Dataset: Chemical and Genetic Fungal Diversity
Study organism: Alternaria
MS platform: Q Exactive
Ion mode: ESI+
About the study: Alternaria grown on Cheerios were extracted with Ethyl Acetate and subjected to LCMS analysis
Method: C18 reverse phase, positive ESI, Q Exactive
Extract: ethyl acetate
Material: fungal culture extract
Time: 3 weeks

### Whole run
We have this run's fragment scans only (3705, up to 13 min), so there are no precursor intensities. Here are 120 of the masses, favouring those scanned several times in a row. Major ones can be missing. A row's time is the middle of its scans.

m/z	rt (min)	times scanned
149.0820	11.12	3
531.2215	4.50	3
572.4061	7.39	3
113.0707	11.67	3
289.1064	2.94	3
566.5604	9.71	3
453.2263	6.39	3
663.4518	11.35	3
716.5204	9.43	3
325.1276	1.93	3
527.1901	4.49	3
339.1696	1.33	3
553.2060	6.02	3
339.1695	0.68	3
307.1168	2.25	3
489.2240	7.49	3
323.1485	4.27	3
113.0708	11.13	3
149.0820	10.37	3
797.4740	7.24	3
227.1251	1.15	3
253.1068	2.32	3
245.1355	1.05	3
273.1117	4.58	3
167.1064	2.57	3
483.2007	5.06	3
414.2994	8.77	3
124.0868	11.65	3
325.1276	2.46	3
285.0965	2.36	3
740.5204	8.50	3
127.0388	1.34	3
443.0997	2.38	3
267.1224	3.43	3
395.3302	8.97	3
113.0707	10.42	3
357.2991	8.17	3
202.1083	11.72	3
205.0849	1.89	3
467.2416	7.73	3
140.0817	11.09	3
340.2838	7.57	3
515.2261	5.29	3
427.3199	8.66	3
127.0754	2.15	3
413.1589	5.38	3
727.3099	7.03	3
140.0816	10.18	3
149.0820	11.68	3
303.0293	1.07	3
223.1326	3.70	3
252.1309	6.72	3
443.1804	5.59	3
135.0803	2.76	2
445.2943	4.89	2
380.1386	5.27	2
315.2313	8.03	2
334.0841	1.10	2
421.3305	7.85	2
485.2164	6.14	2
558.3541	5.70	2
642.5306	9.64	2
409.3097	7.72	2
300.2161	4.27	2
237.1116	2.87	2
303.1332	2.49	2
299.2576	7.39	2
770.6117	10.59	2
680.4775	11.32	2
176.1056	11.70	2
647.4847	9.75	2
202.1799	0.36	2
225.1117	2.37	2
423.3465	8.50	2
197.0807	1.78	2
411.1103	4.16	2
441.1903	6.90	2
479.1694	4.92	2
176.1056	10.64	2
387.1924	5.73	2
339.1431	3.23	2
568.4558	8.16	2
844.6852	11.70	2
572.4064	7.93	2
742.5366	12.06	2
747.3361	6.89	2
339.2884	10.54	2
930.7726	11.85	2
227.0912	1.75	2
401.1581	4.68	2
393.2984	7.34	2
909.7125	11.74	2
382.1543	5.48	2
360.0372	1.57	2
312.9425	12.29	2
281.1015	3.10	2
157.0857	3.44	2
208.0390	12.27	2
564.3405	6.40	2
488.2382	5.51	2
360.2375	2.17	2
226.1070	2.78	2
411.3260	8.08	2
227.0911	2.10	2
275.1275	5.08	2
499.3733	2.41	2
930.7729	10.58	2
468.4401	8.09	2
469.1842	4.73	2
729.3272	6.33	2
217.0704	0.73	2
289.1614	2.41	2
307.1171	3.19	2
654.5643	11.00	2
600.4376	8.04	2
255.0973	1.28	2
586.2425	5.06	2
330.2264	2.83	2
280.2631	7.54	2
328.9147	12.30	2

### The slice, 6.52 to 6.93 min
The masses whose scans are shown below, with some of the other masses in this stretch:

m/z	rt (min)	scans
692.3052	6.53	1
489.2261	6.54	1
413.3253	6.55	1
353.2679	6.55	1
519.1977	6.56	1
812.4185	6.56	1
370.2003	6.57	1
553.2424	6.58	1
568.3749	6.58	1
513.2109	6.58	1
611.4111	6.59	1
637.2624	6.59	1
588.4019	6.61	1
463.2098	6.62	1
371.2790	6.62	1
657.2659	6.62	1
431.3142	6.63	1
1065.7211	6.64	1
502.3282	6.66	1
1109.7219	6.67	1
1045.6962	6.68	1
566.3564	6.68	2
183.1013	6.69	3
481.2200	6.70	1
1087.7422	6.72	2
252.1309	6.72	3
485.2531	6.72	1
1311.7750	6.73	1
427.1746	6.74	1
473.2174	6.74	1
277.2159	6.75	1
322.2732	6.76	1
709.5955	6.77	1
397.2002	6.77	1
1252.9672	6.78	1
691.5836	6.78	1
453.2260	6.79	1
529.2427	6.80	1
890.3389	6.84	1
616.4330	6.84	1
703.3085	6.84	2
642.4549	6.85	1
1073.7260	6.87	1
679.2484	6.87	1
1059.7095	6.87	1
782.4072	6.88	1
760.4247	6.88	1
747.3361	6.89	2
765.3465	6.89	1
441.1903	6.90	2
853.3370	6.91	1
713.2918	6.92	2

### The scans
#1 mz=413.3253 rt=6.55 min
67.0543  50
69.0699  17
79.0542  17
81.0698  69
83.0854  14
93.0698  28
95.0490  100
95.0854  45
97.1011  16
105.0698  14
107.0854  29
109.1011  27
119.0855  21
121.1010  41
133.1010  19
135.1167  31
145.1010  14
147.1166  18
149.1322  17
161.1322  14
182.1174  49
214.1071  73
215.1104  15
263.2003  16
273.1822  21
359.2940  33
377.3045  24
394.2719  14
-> Ion formula C24H45O5+; adduct and structure open.
Fragment ions: m/z 377.3045 C24H41O3+ (loss of 2 H2O); m/z 359.2940 C24H39O2+ (loss of 3 H2O); m/z 161.1322 C12H17+; m/z 149.1322 C11H17+; m/z 147.1166 C11H15+; m/z 145.1010 C11H13+; m/z 135.1167 C10H15+; m/z 133.1010 C10H13+; m/z 121.1010 C9H13+; m/z 119.0855 C9H11+; m/z 109.1011 C8H13+; m/z 107.0854 C8H11+; m/z 105.0698 C8H9+; m/z 97.1011 C7H13+; m/z 95.0854 C7H11+; m/z 95.0490 C6H7O+; m/z 93.0698 C7H9+; m/z 83.0854 C6H11+; m/z 81.0698 C6H9+; m/z 79.0542 C6H7+; m/z 69.0699 C5H9+; m/z 67.0543 C5H7+

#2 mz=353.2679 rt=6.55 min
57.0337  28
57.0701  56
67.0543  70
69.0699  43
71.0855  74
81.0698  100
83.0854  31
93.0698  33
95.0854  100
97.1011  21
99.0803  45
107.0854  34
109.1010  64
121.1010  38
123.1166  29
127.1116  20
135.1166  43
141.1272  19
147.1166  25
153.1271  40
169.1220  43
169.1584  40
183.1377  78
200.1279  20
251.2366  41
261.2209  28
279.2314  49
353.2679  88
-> Ion formula C21H37O4+; adduct and structure open.
Fragment ions: m/z 353.2679 precursor; m/z 279.2314 C18H31O2+ (loss of C3H6O2); m/z 261.2209 C18H29O+ (loss of C3H8O3); m/z 251.2366 C17H31O+; m/z 183.1377 C11H19O2+; m/z 169.1584 C11H21O+; m/z 169.1220 C10H17O2+; m/z 153.1271 C10H17O+; m/z 147.1166 C11H15+; m/z 141.1272 C9H17O+; m/z 135.1166 C10H15+; m/z 127.1116 C8H15O+; m/z 123.1166 C9H15+; m/z 121.1010 C9H13+; m/z 109.1010 C8H13+; m/z 107.0854 C8H11+; m/z 99.0803 C6H11O+; m/z 97.1011 C7H13+; m/z 95.0854 C7H11+; m/z 93.0698 C7H9+; m/z 83.0854 C6H11+; m/z 81.0698 C6H9+; m/z 71.0855 C5H11+; m/z 69.0699 C5H9+; m/z 67.0543 C5H7+; m/z 57.0701 C4H9+; m/z 57.0337 C3H5O+

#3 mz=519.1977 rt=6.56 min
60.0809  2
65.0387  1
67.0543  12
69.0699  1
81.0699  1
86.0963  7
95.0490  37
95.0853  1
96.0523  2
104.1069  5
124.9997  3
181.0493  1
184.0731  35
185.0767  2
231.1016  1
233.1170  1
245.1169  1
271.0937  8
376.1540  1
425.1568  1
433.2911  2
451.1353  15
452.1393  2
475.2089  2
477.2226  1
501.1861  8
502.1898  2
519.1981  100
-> Mass differences fit C5H8 to 451.1353. Small ions: 104.1069 C5H14NO+, 95.0490 C6H7O+, 86.0963 C5H12N+, 67.0543 C5H7+. No confident formula. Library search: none.

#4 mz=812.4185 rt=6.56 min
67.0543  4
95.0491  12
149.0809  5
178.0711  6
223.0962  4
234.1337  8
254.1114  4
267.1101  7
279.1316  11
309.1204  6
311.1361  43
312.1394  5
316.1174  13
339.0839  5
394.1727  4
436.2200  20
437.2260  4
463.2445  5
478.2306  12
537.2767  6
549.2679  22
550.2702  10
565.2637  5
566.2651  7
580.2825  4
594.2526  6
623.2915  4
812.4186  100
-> Small ions: 149.0809 C6H13O4+, 95.0491 C6H7O+, 67.0543 C5H7+. No confident formula. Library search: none.

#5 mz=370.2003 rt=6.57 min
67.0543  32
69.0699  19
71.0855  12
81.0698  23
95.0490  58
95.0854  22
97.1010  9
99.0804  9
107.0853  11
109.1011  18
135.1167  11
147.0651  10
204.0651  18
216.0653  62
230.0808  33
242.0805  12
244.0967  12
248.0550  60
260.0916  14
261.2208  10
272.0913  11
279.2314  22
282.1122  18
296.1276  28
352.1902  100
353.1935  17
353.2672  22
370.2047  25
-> Ion formula C22H28NO4+; adduct and structure open.
Fragment ions: m/z 370.2047 precursor; m/z 352.1902 C22H26NO3+ (loss of H2O); m/z 296.1276 C18H18NO3+ (loss of C4H10O); m/z 282.1122 C17H16NO3+ (loss of C5H12O); m/z 272.0913 C15H14NO4+ (loss of C7H14); m/z 260.0916 C14H14NO4+; m/z 244.0967 C14H14NO3+; m/z 242.0805 C14H12NO3+; m/z 230.0808 C13H12NO3+; m/z 216.0653 C12H10NO3+; m/z 204.0651 C11H10NO3+; m/z 147.0651 C6H11O4+; m/z 135.1167 C10H15+; m/z 109.1011 C8H13+; m/z 107.0853 C8H11+; m/z 99.0804 C6H11O+; m/z 97.1010 C7H13+; m/z 95.0854 C7H11+; m/z 95.0490 C6H7O+; m/z 81.0698 C6H9+; m/z 71.0855 C5H11+; m/z 69.0699 C5H9+; m/z 67.0543 C5H7+

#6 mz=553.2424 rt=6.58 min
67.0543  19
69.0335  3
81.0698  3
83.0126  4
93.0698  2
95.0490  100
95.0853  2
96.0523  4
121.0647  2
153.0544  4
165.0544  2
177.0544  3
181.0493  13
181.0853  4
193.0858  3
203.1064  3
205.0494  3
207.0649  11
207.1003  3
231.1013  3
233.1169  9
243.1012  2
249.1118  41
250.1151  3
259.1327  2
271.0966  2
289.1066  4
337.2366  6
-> Ion formula C31H37O9+; adduct and structure open.
Fragment ions: m/z 249.1118 C14H17O4+; m/z 233.1169 C14H17O3+; m/z 207.0649 C11H11O4+; m/z 181.0853 C10H13O3+; m/z 181.0493 C9H9O4+; m/z 153.0544 C8H9O3+; m/z 95.0490 C6H7O+; m/z 83.0126 C4H3O2+; m/z 67.0543 C5H7+

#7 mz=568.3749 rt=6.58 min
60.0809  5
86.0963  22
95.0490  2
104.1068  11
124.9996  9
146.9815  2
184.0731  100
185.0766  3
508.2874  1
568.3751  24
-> Tentative formulas, best first: C31H55NO6P+ 0.82. If right, neutral C31H54NO6P, [M+H]+. If C31H55NO6P+: assigned product ions: 184.0731 C5H15NO4P+, 124.9996 C2H6O4P+, 104.1068 C5H14NO+, 86.0963 C5H12N+, 60.0809 C3H10N+. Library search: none.

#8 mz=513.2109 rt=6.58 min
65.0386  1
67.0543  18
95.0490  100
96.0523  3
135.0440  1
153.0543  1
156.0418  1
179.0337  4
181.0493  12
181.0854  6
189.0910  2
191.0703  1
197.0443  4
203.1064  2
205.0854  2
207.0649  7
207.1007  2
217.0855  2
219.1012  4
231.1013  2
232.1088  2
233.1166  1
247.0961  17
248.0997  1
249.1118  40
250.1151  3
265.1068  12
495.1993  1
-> Ion formula C28H33O9+; adduct and structure open.
Fragment ions: m/z 265.1068 C14H17O5+; m/z 249.1118 C14H17O4+; m/z 247.0961 C14H15O4+; m/z 207.0649 C11H11O4+; m/z 197.0443 C9H9O5+; m/z 181.0854 C10H13O3+; m/z 181.0493 C9H9O4+; m/z 179.0337 C9H7O4+; m/z 95.0490 C6H7O+; m/z 67.0543 C5H7+

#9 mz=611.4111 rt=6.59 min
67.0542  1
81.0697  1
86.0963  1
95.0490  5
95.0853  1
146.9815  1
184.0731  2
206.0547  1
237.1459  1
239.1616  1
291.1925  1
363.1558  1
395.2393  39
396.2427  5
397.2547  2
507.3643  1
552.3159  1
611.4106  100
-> Tentative composition C30H55N6O7+. Another ion of the same compound would help confirm this.
Fragment ions: m/z 611.4106 precursor; m/z 395.2393 C18H31N6O4+; m/z 95.0490 C6H7O+

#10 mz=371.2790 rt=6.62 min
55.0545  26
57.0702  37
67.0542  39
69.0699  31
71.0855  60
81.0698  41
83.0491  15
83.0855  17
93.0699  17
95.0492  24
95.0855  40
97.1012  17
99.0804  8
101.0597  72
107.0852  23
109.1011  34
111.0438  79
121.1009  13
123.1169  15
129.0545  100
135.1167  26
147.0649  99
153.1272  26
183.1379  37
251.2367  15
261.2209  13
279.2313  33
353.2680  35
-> Ion C21H39O5+, likely [M+H]+ of C21H38O5; structure open.
Fragment ions: m/z 353.2680 C21H37O4+ (loss of H2O); m/z 279.2313 C18H31O2+ (loss of C3H8O3); m/z 261.2209 C18H29O+; m/z 251.2367 C17H31O+; m/z 183.1379 C11H19O2+; m/z 153.1272 C10H17O+; m/z 147.0649 C6H11O4+; m/z 135.1167 C10H15+; m/z 129.0545 C6H9O3+; m/z 123.1169 C9H15+; m/z 121.1009 C9H13+; m/z 111.0438 C6H7O2+; m/z 109.1011 C8H13+; m/z 107.0852 C8H11+; m/z 101.0597 C5H9O2+; m/z 99.0804 C6H11O+; m/z 97.1012 C7H13+; m/z 95.0855 C7H11+; m/z 95.0492 C6H7O+; m/z 93.0699 C7H9+; m/z 83.0855 C6H11+; m/z 83.0491 C5H7O+; m/z 81.0698 C6H9+; m/z 71.0855 C5H11+; m/z 69.0699 C5H9+; m/z 67.0542 C5H7+; m/z 57.0702 C4H9+; m/z 55.0545 C4H7+

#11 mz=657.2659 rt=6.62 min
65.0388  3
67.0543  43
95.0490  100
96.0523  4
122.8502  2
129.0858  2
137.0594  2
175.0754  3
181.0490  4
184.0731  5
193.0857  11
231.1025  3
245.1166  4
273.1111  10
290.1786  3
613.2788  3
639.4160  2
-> Small ions: 95.0490 C6H7O+, 67.0543 C5H7+. No confident formula. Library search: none.

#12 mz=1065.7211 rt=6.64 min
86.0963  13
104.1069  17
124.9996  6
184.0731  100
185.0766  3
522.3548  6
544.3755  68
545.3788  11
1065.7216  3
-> Small ions: 104.1069 C5H14NO+, 86.0963 C5H12N+. Commonly read as 104.1069 (choline), though other structures fit. No confident formula. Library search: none.

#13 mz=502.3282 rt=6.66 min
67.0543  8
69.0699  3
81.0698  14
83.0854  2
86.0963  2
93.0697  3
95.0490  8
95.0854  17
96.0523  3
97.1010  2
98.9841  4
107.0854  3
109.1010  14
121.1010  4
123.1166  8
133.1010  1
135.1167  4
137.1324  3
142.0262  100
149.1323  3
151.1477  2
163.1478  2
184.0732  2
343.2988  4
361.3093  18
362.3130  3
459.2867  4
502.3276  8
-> Ion C26H49NO6P+, likely [M+H]+ of C26H48NO6P; structure open.
Fragment ions: m/z 502.3276 precursor; m/z 459.2867 C24H44O6P+ (loss of C2H5N); m/z 361.3093 C24H41O2+; m/z 343.2988 C24H39O+; m/z 142.0262 C2H9NO4P+; m/z 135.1167 C10H15+; m/z 123.1166 C9H15+; m/z 121.1010 C9H13+; m/z 109.1010 C8H13+; m/z 95.0854 C7H11+; m/z 95.0490 C6H7O+; m/z 81.0698 C6H9+; m/z 67.0543 C5H7+
Candidates for C26H48NO6P [M+H]+, with the chance of each: CC1CCCCCCCCCCCCCCCC=CC(OP(=O)(O)OCCN)CC=CC(=O)O1 (in silico) 0.10; CC1CC=CCCC=CCCCCCCCCCCCCC(OP(=O)(O)OCCN)CC(=O)O1 0.06; other 0.84

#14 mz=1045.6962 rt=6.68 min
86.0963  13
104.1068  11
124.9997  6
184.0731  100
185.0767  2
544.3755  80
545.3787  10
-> Tentative composition C52H105N2O14P2+. What was isolated is the M+2 isotope of that ion.

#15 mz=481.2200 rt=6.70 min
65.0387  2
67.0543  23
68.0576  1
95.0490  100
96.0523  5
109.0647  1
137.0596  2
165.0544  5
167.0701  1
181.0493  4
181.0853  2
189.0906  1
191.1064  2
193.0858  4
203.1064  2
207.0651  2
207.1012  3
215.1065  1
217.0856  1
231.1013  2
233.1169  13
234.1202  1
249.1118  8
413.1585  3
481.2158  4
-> Ion formula C28H33O7+; adduct and structure open.
Fragment ions: m/z 481.2158 precursor; m/z 249.1118 C14H17O4+; m/z 233.1169 C14H17O3+; m/z 193.0858 C11H13O3+; m/z 181.0493 C9H9O4+; m/z 165.0544 C9H9O3+; m/z 95.0490 C6H7O+; m/z 67.0543 C5H7+
Candidates for C28H32O7 [M+H]+, with the chance of each: CC=CC=CC(=O)C12C(=O)C(C)=C(O)C(C)(O)C1C1C(=C(O)C=CC=CC)C(=O)C2(C)C(=O)C1C (in silico) 0.08; CC=CC=CC(=O)C12C(=O)C(C)=CC(C)(O)C1C1C(=C(O)C=CC=CC)C(=O)C2(C)C(=O)C1(C)O 0.06; other 0.86

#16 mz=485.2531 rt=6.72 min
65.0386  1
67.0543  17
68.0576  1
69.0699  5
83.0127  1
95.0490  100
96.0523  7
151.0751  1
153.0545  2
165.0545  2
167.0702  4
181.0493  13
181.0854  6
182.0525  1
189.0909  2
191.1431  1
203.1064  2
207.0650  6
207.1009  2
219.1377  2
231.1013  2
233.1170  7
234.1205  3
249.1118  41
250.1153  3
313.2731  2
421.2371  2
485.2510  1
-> Ion formula C28H37O7+; adduct and structure open.
Fragment ions: m/z 485.2510 precursor; m/z 249.1118 C14H17O4+; m/z 233.1170 C14H17O3+; m/z 207.0650 C11H11O4+; m/z 181.0854 C10H13O3+; m/z 181.0493 C9H9O4+; m/z 95.0490 C6H7O+; m/z 69.0699 C5H9+; m/z 67.0543 C5H7+

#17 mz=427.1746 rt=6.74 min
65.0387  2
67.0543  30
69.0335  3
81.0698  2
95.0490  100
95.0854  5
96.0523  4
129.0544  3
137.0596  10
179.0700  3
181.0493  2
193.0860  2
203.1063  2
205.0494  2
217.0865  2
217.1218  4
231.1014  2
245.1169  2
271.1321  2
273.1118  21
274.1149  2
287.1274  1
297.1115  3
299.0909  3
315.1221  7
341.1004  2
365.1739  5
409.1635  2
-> Ion C24H27O7+, likely [M+H]+ of C24H26O7; structure open.
Fragment ions: m/z 365.1739 C23H25O4+ (loss of CH2O3); m/z 315.1221 C18H19O5+; m/z 273.1118 C16H17O4+; m/z 217.1218 C14H17O2+; m/z 137.0596 C8H9O2+; m/z 95.0854 C7H11+; m/z 95.0490 C6H7O+; m/z 67.0543 C5H7+

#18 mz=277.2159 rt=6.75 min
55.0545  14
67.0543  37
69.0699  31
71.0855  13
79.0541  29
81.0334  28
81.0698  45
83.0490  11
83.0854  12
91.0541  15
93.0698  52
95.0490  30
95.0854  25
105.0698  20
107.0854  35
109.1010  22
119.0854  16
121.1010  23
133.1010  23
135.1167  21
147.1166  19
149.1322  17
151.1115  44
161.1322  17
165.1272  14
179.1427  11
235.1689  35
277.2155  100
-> Ion formula C18H29O2+; adduct and structure open.
Fragment ions: m/z 277.2155 precursor; m/z 235.1689 C15H23O2+ (loss of C3H6); m/z 179.1427 C12H19O+ (loss of C6H10O); m/z 165.1272 C11H17O+; m/z 161.1322 C12H17+; m/z 151.1115 C10H15O+; m/z 149.1322 C11H17+; m/z 147.1166 C11H15+; m/z 135.1167 C10H15+; m/z 133.1010 C10H13+; m/z 121.1010 C9H13+; m/z 119.0854 C9H11+; m/z 109.1010 C8H13+; m/z 107.0854 C8H11+; m/z 105.0698 C8H9+; m/z 95.0854 C7H11+; m/z 95.0490 C6H7O+; m/z 93.0698 C7H9+; m/z 91.0541 C7H7+; m/z 83.0854 C6H11+; m/z 83.0490 C5H7O+; m/z 81.0698 C6H9+; m/z 81.0334 C5H5O+; m/z 79.0541 C6H7+; m/z 71.0855 C5H11+; m/z 69.0699 C5H9+; m/z 67.0543 C5H7+; m/z 55.0545 C4H7+

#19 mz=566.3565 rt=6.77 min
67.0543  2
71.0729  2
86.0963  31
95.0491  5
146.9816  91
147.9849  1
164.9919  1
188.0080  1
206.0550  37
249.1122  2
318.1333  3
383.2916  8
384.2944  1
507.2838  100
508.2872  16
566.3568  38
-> Ion formula C29H54NNaO6P+; adduct and structure open. Another ion of the same compound would help confirm this.
Fragment ions: m/z 566.3568 precursor; m/z 507.2838 C26H45NaO6P+ (loss of C3H9N); m/z 206.0550 C5H14NNaO4P+; m/z 146.9816 C2H5NaO4P+; m/z 95.0491 C6H7O+; m/z 86.0963 C5H12N+

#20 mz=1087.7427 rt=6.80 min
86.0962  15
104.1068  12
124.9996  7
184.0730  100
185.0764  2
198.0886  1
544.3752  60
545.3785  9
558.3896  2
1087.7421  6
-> The ion at 544.3752 would be the monomer if this is a proton-bound dimer. Small ions: 104.1068 C5H14NO+, 86.0962 C5H12N+. No confident formula. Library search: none.

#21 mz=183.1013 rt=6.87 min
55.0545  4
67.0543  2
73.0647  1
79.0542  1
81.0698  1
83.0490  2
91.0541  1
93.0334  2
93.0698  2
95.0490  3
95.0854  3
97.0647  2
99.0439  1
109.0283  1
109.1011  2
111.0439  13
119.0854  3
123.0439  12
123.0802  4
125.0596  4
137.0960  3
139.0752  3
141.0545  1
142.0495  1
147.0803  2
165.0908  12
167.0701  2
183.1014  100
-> Ion C10H15O3+, likely [M+H]+ of C10H14O3; structure open.
Fragment ions: m/z 183.1014 precursor; m/z 167.0701 C9H11O3+ (loss of CH4); m/z 165.0908 C10H13O2+ (loss of H2O); m/z 147.0803 C10H11O+ (loss of 2 H2O); m/z 141.0545 C7H9O3+ (loss of C3H6); m/z 139.0752 C8H11O2+ (loss of C2H4O); m/z 137.0960 C9H13O+ (loss of CH2O2); m/z 125.0596 C7H9O2+ (loss of C3H6O); m/z 123.0802 C8H11O+ (loss of C2H4O2); m/z 123.0439 C7H7O2+ (loss of C3H8O); m/z 119.0854 C9H11+ (loss of CH2O2 + H2O); m/z 111.0439 C6H7O2+ (loss of C4H8O); m/z 109.1011 C8H13+ (loss of C2H2O3); m/z 109.0283 C6H5O2+ (loss of C4H10O); m/z 99.0439 C5H7O2+ (loss of C5H8O); m/z 97.0647 C6H9O+ (loss of C4H6O2); m/z 95.0854 C7H11+ (loss of C3H4O3); m/z 95.0490 C6H7O+ (loss of C4H8O2); m/z 93.0698 C7H9+ (loss of C3H6O3); m/z 93.0334 C6H5O+ (loss of C4H10O2); m/z 91.0541 C7H7+ (loss of C3H8O3); m/z 83.0490 C5H7O+; m/z 81.0698 C6H9+; m/z 79.0542 C6H7+; m/z 73.0647 C4H9O+; m/z 67.0543 C5H7+; m/z 55.0545 C4H7+

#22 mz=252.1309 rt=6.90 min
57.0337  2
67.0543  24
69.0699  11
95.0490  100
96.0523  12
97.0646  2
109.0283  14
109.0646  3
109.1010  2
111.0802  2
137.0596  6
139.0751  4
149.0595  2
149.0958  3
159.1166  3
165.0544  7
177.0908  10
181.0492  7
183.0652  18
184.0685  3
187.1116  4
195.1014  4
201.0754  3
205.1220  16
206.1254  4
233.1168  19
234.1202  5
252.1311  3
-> Small ions: 95.0490 C6H7O+, 69.0699 C5H9+, 67.0543 C5H7+. No confident formula. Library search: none.

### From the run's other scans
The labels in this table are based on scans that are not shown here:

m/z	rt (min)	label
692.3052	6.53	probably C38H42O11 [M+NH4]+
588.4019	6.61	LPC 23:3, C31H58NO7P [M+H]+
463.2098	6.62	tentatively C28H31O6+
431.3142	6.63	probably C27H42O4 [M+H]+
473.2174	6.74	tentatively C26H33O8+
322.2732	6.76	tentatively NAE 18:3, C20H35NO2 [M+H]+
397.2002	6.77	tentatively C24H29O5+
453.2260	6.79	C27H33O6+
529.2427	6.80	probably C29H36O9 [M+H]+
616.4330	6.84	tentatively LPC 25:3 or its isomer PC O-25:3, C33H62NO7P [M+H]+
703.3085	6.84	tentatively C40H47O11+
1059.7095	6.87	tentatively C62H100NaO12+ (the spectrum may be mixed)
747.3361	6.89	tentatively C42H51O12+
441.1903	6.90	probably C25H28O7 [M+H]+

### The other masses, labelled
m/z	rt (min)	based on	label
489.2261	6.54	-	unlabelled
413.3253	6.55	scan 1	C24H45O5+
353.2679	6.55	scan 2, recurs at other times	C21H37O4+ (perhaps background, or a peak's tail)
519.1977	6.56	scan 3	unlabelled
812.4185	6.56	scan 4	unlabelled
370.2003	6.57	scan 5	C22H28NO4+
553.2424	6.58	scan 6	C31H37O9+
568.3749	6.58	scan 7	unlabelled
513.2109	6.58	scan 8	C28H33O9+
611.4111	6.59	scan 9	tentatively C30H55N6O7+
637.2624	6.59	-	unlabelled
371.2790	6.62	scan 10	probably C21H38O5 [M+H]+
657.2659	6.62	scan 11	unlabelled
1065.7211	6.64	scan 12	unlabelled
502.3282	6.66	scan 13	probably C26H48NO6P [M+H]+
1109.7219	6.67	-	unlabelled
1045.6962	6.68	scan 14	perhaps an isotope peak of C52H105N2O14P2+
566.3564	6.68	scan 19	probably C29H54NNaO6P+
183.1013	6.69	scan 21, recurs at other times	probably C10H14O3 [M+H]+ (perhaps background, or a peak's tail)
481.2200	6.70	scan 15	C28H33O7+
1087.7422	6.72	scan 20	unlabelled
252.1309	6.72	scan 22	unlabelled
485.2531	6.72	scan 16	C28H37O7+
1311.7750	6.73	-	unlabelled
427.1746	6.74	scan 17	probably C24H26O7 [M+H]+
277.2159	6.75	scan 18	C18H29O2+
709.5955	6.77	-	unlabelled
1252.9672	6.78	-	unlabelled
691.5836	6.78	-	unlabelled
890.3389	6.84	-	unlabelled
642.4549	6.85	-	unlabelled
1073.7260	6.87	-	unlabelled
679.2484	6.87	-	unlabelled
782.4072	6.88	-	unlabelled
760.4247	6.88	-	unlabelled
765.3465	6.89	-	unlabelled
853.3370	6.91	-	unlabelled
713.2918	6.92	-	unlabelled